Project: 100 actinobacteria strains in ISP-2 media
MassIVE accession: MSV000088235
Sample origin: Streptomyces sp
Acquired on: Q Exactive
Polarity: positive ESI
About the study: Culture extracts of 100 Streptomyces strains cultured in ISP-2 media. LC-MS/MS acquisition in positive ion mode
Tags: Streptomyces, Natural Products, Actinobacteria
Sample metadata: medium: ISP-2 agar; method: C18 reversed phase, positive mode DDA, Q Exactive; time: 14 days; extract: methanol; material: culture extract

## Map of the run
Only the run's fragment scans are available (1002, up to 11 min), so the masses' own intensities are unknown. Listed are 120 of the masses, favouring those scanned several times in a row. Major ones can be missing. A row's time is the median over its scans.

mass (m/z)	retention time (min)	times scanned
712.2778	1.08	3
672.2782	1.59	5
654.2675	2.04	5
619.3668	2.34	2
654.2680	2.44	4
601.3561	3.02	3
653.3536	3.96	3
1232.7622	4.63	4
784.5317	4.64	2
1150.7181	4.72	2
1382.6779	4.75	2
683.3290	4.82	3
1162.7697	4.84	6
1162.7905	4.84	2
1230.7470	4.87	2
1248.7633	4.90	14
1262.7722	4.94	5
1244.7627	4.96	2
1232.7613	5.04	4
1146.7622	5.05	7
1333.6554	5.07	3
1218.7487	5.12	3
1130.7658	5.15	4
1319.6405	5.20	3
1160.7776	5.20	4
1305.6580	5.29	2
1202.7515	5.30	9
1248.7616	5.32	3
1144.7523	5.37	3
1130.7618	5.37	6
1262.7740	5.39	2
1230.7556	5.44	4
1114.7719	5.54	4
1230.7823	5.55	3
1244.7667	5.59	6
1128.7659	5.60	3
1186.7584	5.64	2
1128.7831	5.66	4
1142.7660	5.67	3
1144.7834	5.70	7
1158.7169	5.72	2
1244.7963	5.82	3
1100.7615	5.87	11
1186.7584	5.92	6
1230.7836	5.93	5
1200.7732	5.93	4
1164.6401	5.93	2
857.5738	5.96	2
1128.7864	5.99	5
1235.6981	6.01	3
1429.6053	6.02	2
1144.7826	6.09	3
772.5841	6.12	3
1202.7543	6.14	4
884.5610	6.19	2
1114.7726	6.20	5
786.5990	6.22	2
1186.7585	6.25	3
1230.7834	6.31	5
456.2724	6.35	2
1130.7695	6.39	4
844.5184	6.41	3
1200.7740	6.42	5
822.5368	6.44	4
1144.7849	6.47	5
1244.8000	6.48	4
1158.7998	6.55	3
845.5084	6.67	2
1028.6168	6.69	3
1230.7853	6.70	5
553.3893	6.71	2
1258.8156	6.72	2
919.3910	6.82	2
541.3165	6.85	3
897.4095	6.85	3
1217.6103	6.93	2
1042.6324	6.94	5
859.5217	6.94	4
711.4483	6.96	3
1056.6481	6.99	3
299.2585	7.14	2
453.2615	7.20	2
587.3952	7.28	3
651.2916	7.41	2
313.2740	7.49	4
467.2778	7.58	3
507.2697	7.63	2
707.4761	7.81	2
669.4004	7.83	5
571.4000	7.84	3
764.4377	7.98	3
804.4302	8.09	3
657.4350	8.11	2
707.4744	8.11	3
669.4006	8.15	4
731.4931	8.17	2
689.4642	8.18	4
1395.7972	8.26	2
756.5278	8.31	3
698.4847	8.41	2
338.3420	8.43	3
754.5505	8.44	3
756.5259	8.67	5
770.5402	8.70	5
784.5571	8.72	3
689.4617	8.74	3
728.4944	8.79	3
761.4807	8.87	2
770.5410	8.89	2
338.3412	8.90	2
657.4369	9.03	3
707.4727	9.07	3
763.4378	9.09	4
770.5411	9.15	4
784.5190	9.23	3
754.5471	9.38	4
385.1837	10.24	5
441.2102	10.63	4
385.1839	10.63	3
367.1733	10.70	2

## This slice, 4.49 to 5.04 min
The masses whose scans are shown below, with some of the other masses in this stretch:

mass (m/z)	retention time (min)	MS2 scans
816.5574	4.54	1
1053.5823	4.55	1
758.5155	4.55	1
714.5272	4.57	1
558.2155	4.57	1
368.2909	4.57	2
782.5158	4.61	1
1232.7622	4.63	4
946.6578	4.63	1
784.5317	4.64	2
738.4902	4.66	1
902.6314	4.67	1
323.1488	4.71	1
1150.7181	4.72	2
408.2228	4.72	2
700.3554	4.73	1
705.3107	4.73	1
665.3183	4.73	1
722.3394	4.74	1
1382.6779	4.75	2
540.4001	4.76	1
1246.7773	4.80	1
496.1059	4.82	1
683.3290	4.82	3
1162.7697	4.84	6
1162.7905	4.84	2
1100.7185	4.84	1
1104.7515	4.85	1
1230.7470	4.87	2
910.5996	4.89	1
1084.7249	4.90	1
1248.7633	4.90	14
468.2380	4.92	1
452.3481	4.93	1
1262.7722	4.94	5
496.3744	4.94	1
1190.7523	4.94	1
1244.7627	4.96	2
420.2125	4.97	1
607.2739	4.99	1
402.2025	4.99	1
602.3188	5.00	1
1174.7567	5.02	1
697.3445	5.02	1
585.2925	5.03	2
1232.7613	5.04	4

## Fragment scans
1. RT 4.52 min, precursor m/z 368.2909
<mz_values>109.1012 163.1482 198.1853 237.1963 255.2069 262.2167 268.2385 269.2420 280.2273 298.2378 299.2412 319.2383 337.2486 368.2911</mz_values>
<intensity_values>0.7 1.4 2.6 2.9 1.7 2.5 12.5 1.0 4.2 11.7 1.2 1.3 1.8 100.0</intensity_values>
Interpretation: Ion C20H38N3O3+, likely [M+H]+ of C20H37N3O3; structure open.
Peak assignments:
109.1012: C8H13+
163.1482: C12H19+
198.1853: C12H24NO+
237.1963: C14H25N2O+
255.2069: C14H27N2O2+
262.2167: C17H28NO+
268.2385: C15H30N3O+
280.2273: C17H30NO2+
298.2378: C17H32NO3+
319.2383: C19H31N2O2+
337.2486: C19H33N2O3+
368.2911: C20H38N3O3+ precursor

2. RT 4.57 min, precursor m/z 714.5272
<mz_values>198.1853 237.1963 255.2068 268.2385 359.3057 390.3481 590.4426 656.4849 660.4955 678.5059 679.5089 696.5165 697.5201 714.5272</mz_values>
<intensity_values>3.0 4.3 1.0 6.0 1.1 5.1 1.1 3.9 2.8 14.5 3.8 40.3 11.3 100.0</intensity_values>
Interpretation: Mass differences fit H2O to 696.5165, 2 H2O to 678.5059.

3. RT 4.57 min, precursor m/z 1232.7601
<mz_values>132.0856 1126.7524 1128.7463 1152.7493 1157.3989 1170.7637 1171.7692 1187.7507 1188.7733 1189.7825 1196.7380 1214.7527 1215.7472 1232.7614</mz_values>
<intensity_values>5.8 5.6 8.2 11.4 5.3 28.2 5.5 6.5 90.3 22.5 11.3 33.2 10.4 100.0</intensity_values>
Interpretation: Ion C62H110N3O21+, likely [M+H]+ of C62H109N3O21; structure open.
Peak assignments:
1128.7463: C60H106NO18+
1152.7493: C61H106N3O17+
1170.7637: C61H108N3O18+
1188.7733: C61H110N3O19+
1196.7380: C62H106N3O19+
1214.7527: C62H108N3O20+
1232.7614: C62H110N3O21+ precursor
Ranked candidates for C62H109N3O21 [M+H]+:
CN=C(N)NCCCC=CCCCC(C)CC(C)C1OC(=O)C(C)C(O)CCC(C)C(O)CC(O)C(C)C(O)CCC(C)C(O)CC2(O)OC(CC(OC(=O)CC(O)O)CC(O)CC(O)C(C)C(O)C=CC=CC1C)CC(OC(=O)CC(=O)O)C2O: 10%
something else: 90%

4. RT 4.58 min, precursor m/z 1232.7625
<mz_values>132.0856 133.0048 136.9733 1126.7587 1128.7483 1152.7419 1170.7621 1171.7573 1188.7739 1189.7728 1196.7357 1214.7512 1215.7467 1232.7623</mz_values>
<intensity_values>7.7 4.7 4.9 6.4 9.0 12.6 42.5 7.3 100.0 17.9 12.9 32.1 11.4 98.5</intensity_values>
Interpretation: Ion C62H110N3O21+, likely [M+H]+ of C62H109N3O21; structure open.
Peak assignments:
1128.7483: C59H106N3O17+
1170.7621: C61H108N3O18+
1188.7739: C61H110N3O19+
1214.7512: C62H108N3O20+
1232.7623: C62H110N3O21+ precursor
Ranked candidates for C62H109N3O21 [M+H]+:
CN=C(N)NCCCC=CCCCC(C)CC(C)C1OC(=O)C(C)C(O)CCC(C)C(O)CC(O)C(C)C(O)CCC(C)C(O)CC2(O)OC(CC(OC(=O)CC(O)O)CC(O)CC(O)C(C)C(O)C=CC=CC1C)CC(OC(=O)CC(=O)O)C2O: 10%
something else: 90%

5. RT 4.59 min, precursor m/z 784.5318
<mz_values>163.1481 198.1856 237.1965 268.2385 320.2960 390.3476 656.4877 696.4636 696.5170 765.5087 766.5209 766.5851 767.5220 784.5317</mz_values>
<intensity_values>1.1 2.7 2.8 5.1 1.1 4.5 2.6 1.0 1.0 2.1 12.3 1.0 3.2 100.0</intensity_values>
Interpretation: Mass differences fit H2O to 766.5209. By mass alone: 163.1481 C12H19+.

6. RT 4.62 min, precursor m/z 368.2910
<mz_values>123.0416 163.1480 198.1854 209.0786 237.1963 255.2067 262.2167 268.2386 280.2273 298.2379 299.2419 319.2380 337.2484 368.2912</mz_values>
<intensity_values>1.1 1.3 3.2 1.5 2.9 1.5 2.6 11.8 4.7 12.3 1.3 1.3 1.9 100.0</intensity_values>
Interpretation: Ion C20H38N3O3+, likely [M+H]+ of C20H37N3O3; structure open.
Peak assignments:
163.1480: C12H19+
198.1854: C12H24NO+
237.1963: C14H25N2O+
255.2067: C14H27N2O2+
262.2167: C17H28NO+
268.2386: C15H30N3O+
280.2273: C17H30NO2+
298.2379: C17H32NO3+
319.2380: C19H31N2O2+
337.2484: C19H33N2O3+
368.2912: C20H38N3O3+ precursor

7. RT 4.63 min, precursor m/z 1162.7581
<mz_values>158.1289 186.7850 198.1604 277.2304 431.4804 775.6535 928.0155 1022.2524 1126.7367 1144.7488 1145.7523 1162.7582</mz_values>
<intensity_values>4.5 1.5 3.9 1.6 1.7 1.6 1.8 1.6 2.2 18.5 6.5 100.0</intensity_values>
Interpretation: Mass differences fit H2O to 1144.7488, 2 H2O to 1126.7367. By mass alone: 158.1289 C7H16N3O+.

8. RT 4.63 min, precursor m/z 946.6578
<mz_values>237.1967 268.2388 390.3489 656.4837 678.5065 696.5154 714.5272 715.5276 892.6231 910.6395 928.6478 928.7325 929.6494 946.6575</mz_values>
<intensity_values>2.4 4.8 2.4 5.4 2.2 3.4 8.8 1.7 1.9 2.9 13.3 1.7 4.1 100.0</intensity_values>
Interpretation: Mass differences fit H2O to 928.6478, 2 H2O to 910.6395.

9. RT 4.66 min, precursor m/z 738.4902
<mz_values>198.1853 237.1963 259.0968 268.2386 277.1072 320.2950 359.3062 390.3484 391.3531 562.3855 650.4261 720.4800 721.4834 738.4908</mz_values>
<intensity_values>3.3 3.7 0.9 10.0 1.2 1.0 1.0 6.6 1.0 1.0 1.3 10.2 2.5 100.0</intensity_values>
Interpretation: Mass differences fit H2O to 720.4800. Tentative formulas, best first: C39H68N3O10+ 0.24.

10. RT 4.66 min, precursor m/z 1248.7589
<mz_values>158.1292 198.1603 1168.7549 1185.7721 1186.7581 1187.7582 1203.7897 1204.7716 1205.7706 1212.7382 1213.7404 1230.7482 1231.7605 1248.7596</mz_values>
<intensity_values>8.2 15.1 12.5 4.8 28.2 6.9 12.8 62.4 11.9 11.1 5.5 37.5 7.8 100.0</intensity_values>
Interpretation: Mass differences fit H2O to 1230.7482, 2 H2O to 1212.7382, CO2 to 1204.7716.

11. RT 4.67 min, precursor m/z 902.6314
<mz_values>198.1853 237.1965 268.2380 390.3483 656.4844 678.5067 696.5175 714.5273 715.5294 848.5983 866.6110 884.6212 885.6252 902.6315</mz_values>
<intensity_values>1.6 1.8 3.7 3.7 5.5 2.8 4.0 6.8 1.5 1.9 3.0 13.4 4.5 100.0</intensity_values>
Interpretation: Mass differences fit H2O to 884.6212, 2 H2O to 866.6110, 3 H2O to 848.5983.

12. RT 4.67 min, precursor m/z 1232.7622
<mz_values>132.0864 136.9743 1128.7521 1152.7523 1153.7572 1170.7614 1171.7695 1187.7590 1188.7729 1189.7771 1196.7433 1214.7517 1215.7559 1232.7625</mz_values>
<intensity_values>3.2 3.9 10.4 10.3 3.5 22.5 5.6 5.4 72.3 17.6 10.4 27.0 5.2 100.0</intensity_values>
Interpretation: Ion C62H110N3O21+, likely [M+H]+ of C62H109N3O21; structure open.
Peak assignments:
1128.7521: C59H106N3O17+
1152.7523: C61H106N3O17+
1170.7614: C61H108N3O18+
1188.7729: C61H110N3O19+
1196.7433: C62H106N3O19+
1214.7517: C62H108N3O20+
1232.7625: C62H110N3O21+ precursor
Ranked candidates for C62H109N3O21 [M+H]+:
CN=C(N)NCCCC=CCCCC(C)CC(C)C1OC(=O)C(C)C(O)CCC(C)C(O)CC(O)C(C)C(O)CCC(C)C(O)CC2(O)OC(CC(OC(=O)CC(O)O)CC(O)CC(O)C(C)C(O)C=CC=CC1C)CC(OC(=O)CC(=O)O)C2O: 10%
something else: 90%

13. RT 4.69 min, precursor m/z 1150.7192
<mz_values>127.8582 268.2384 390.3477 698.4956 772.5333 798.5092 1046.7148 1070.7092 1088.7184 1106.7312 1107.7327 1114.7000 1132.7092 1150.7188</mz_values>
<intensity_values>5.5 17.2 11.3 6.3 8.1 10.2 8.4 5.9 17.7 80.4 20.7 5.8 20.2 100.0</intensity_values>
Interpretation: Mass differences fit H2O to 1132.7092, CO2 to 1106.7312.

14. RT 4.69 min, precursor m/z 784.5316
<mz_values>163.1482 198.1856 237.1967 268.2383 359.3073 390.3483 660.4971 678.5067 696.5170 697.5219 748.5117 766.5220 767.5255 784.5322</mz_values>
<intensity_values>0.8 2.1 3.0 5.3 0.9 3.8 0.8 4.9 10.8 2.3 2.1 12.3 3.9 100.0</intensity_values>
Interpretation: Mass differences fit H2O to 766.5220, 2 H2O to 748.5117. By mass alone: 163.1482 C12H19+.

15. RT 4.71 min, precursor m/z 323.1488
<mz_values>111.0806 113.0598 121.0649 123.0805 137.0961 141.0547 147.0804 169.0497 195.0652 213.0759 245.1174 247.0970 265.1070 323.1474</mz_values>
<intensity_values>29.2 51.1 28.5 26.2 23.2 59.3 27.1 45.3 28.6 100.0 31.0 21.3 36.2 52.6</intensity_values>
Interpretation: Ion C17H23O6+, likely [M+H]+ of C17H22O6; structure open.
Peak assignments:
111.0806: C7H11O+
113.0598: C6H9O2+
121.0649: C8H9O+
123.0805: C8H11O+
137.0961: C9H13O+
141.0547: C7H9O3+
147.0804: C10H11O+
169.0497: C8H9O4+
195.0652: C10H11O4+
213.0759: C10H13O5+
245.1174: C15H17O3+
247.0970: C14H15O4+
265.1070: C14H17O5+
323.1474: C17H23O6+ precursor

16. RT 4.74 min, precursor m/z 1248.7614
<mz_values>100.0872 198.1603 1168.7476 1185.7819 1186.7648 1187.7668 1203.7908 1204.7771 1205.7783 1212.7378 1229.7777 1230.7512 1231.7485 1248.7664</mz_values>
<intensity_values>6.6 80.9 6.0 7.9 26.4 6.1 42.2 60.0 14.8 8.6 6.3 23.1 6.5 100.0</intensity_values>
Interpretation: Mass differences fit H2O to 1230.7512, 2 H2O to 1212.7378, CO2 to 1204.7771.

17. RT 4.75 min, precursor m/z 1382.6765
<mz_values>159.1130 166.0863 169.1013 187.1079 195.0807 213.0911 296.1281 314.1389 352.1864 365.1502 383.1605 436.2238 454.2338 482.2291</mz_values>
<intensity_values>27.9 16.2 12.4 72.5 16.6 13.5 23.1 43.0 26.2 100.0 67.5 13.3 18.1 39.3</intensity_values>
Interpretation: By mass alone: 169.1013 C13H13+, 159.1130 C7H15N2O2+.

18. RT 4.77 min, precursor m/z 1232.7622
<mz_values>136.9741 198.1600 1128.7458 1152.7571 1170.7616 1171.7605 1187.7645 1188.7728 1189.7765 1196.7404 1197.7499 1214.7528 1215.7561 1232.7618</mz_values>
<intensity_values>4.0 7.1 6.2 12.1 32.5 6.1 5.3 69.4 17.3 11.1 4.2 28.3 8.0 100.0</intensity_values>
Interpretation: Ion C62H110N3O21+, likely [M+H]+ of C62H109N3O21; structure open.
Peak assignments:
198.1600: C10H20N3O+
1128.7458: C60H106NO18+
1170.7616: C61H108N3O18+
1188.7728: C61H110N3O19+
1196.7404: C62H106N3O19+
1214.7528: C62H108N3O20+
1232.7618: C62H110N3O21+ precursor
Ranked candidates for C62H109N3O21 [M+H]+:
CN=C(N)NCCCC=CCCCC(C)CC(C)C1OC(=O)C(C)C(O)CCC(C)C(O)CC(O)C(C)C(O)CCC(C)C(O)CC2(O)OC(CC(OC(=O)CC(O)O)CC(O)CC(O)C(C)C(O)C=CC=CC1C)CC(OC(=O)CC(=O)O)C2O: 10%
something else: 90%

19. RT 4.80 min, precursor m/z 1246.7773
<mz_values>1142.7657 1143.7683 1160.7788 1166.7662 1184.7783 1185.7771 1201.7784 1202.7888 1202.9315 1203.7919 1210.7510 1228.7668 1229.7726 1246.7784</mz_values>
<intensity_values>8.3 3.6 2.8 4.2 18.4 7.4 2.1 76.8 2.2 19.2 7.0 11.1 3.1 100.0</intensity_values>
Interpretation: Mass differences fit H2O to 1228.7668, CO2 to 1202.7888.

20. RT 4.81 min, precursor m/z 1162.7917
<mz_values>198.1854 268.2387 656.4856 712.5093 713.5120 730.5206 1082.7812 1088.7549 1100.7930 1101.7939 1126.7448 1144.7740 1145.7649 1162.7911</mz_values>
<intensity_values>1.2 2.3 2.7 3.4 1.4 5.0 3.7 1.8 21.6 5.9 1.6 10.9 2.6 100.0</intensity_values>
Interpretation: Tentative composition C57H104N13O12+.
Peak assignments:
198.1854: C12H24NO+
268.2387: C15H30N3O+
1088.7549: C54H98N13O10+
1100.7930: C56H102N13O9+
1145.7649: C57H101N12O12+
1162.7911: C57H104N13O12+ precursor

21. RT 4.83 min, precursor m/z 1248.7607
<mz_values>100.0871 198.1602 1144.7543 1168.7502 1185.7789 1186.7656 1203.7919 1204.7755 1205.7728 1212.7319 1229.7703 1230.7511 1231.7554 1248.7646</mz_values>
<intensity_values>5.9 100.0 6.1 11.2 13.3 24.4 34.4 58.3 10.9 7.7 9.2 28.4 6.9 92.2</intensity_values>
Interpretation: Tentative composition C62H110N3O22+. Another ion of the same compound would help confirm this.
Peak assignments:
100.0871: C4H10N3+
198.1602: C10H20N3O+
1168.7502: C61H106N3O18+
1204.7755: C61H110N3O20+
1212.7319: C62H106N3O20+
1230.7511: C62H108N3O21+
1248.7646: C62H110N3O22+ precursor

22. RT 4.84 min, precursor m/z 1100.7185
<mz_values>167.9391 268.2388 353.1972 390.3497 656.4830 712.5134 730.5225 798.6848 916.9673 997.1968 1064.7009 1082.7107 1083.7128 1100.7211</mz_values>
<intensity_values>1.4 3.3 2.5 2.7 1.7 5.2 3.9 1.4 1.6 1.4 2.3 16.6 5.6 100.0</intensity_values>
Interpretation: Mass differences fit H2O to 1082.7107, 2 H2O to 1064.7009.

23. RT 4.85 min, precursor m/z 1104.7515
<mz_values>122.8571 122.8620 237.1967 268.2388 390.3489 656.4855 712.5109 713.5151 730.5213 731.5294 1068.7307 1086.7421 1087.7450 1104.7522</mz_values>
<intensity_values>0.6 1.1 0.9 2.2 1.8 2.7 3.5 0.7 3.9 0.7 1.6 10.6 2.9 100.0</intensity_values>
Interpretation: Mass differences fit H2O to 1086.7421, 2 H2O to 1068.7307.

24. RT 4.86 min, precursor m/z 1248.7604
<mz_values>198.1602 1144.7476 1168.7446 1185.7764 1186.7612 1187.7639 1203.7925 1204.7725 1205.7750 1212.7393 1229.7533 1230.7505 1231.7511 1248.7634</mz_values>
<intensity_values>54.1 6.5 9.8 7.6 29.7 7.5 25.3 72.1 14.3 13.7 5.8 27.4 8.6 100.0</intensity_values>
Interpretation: Tentative composition C62H110N3O22+. Another ion of the same compound would help confirm this.
Peak assignments:
198.1602: C10H20N3O+
1144.7476: C59H106N3O18+
1168.7446: C61H106N3O18+
1186.7612: C61H108N3O19+
1204.7725: C61H110N3O20+
1212.7393: C62H106N3O20+
1230.7505: C62H108N3O21+
1248.7634: C62H110N3O22+ precursor

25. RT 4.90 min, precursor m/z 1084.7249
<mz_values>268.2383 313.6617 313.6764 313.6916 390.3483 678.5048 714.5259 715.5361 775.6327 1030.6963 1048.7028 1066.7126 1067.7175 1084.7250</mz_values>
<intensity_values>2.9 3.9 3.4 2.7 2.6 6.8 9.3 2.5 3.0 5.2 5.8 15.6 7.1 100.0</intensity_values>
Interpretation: Mass differences fit H2O to 1066.7126, 2 H2O to 1048.7028, 3 H2O to 1030.6963.

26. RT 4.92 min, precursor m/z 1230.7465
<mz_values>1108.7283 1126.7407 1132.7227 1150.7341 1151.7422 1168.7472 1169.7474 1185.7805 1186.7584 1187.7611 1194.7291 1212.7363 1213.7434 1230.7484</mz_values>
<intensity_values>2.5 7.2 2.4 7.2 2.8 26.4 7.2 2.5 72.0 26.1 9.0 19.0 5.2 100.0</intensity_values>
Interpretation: [M+H]+ of C62H107N3O21; a weak lead is CNC(=N)NCCCC=CCCCC(C)CC(C)C1OC(=O)C(C)C(O)CCC(C)C(O)CC(O)C(C)C(O)CCC(C)C(O)CC2(O)OC(CC(OC(=O)CC(=O)O)CC(O)CC(O)C(C)C(O)C=CC=CC1C)CC(OC(=O)CC(=O)O)C2O or something close to it.
Peak assignments:
1150.7341: C61H104N3O17+
1168.7472: C61H106N3O18+
1186.7584: C61H108N3O19+
1194.7291: C62H104N3O19+
1212.7363: C62H106N3O20+
1230.7484: C62H108N3O21+ precursor
Ranked candidates for C62H107N3O21 [M+H]+:
CNC(=N)NCCCC=CCCCC(C)CC(C)C1OC(=O)C(C)C(O)CCC(C)C(O)CC(O)C(C)C(O)CCC(C)C(O)CC2(O)OC(CC(OC(=O)CC(=O)O)CC(O)CC(O)C(C)C(O)C=CC=CC1C)CC(OC(=O)CC(=O)O)C2O: 7%
19-O-Malonylniphimycin, CNC(=N)NCCCC=CCCCC(C)CC(C)C1OC(=O)C(C)C(O)CCC(C)C(O)C(C)C(O)C(C)C(O)CCCC(O)CC2(O)OC(CC(OC(=O)CC(=O)O)CC(O)CC(O)C(C)C(O)C=CC=CC1C)CC(OC(=O)CC(=O)O)C2O: 6%
something else: 87%

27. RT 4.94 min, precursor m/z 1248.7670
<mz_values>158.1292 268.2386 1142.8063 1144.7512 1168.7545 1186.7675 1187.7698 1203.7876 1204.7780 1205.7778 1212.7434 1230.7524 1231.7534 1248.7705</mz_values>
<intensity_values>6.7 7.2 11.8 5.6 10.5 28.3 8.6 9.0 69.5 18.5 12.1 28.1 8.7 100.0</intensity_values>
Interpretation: Mass differences fit 2 H2O to 1212.7434, CO2 to 1204.7780.

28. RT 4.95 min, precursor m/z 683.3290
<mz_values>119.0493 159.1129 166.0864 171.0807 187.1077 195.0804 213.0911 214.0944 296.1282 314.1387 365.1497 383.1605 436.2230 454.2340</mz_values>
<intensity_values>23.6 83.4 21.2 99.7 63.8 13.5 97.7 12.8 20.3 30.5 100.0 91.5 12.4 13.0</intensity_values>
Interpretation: Unassigned.

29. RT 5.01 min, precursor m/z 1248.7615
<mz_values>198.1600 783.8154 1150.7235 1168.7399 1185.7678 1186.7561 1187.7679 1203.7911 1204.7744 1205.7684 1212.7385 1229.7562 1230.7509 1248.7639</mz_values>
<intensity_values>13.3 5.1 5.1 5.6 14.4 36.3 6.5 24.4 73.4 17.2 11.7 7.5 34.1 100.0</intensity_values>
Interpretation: Mass differences fit H2O to 1230.7509, 2 H2O to 1212.7385, CO2 to 1204.7744.

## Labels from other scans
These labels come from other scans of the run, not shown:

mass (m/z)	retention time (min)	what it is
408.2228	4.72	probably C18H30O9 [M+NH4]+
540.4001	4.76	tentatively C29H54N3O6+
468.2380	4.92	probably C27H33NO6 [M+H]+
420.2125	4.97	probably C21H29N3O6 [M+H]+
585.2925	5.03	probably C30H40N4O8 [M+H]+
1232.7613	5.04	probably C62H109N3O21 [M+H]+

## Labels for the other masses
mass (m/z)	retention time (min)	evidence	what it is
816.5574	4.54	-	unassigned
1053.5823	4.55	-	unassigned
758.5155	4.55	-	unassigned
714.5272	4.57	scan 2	unassigned
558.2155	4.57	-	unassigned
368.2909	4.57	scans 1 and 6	probably C20H37N3O3 [M+H]+
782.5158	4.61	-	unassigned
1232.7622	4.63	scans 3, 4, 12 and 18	probably C62H109N3O21 [M+H]+
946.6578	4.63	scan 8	unassigned
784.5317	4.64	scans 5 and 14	unassigned
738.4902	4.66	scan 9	unassigned
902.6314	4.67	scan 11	unassigned
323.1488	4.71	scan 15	probably C17H22O6 [M+H]+
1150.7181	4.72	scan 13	unassigned
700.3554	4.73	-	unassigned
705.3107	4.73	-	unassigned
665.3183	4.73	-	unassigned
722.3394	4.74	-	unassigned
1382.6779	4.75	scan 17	unassigned
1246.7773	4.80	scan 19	unassigned
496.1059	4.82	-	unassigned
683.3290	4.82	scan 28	unassigned
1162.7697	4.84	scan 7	unassigned
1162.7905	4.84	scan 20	tentatively C57H104N13O12+
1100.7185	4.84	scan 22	unassigned
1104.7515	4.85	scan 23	unassigned
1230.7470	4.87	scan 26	tentatively CNC(=N)NCCCC=CCCCC(C)CC(C)C1OC(=O)C(C)C(O)CCC(C)C(O)CC(O)C(C)C(O)CCC(C)C(O)CC2(O)OC(CC(OC(=O)CC(=O)O)CC(O)CC(O)C(C)C(O)C=CC=CC1C)CC(OC(=O)CC(=O)O)C2O or an isomer, C62H107N3O21 [M+H]+
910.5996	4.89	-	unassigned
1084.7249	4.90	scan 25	unassigned
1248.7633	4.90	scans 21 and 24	tentatively C62H110N3O22+
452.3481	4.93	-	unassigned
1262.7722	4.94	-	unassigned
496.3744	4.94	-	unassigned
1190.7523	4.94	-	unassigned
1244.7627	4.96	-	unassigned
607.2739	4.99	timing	probably [M+Na]+ of the molecule that gives 585.2925 (C30H40N4O8)
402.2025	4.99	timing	probably [M+H-H2O]+ of the molecule that gives 420.2125 (C21H29N3O6)
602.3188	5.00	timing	probably [M+NH4]+ of the molecule that gives 585.2925 (C30H40N4O8)
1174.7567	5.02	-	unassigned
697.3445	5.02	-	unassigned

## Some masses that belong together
- At 4.97 min, 2 masses probably come from one molecule, C21H29N3O6: 420.2125 [M+H]+ and 402.2025 [M+H-H2O]+.
- At 5.03 min, 3 masses probably come from one molecule, C30H40N4O8: 585.2925 [M+H]+, 607.2739 [M+Na]+ and 602.3188 [M+NH4]+.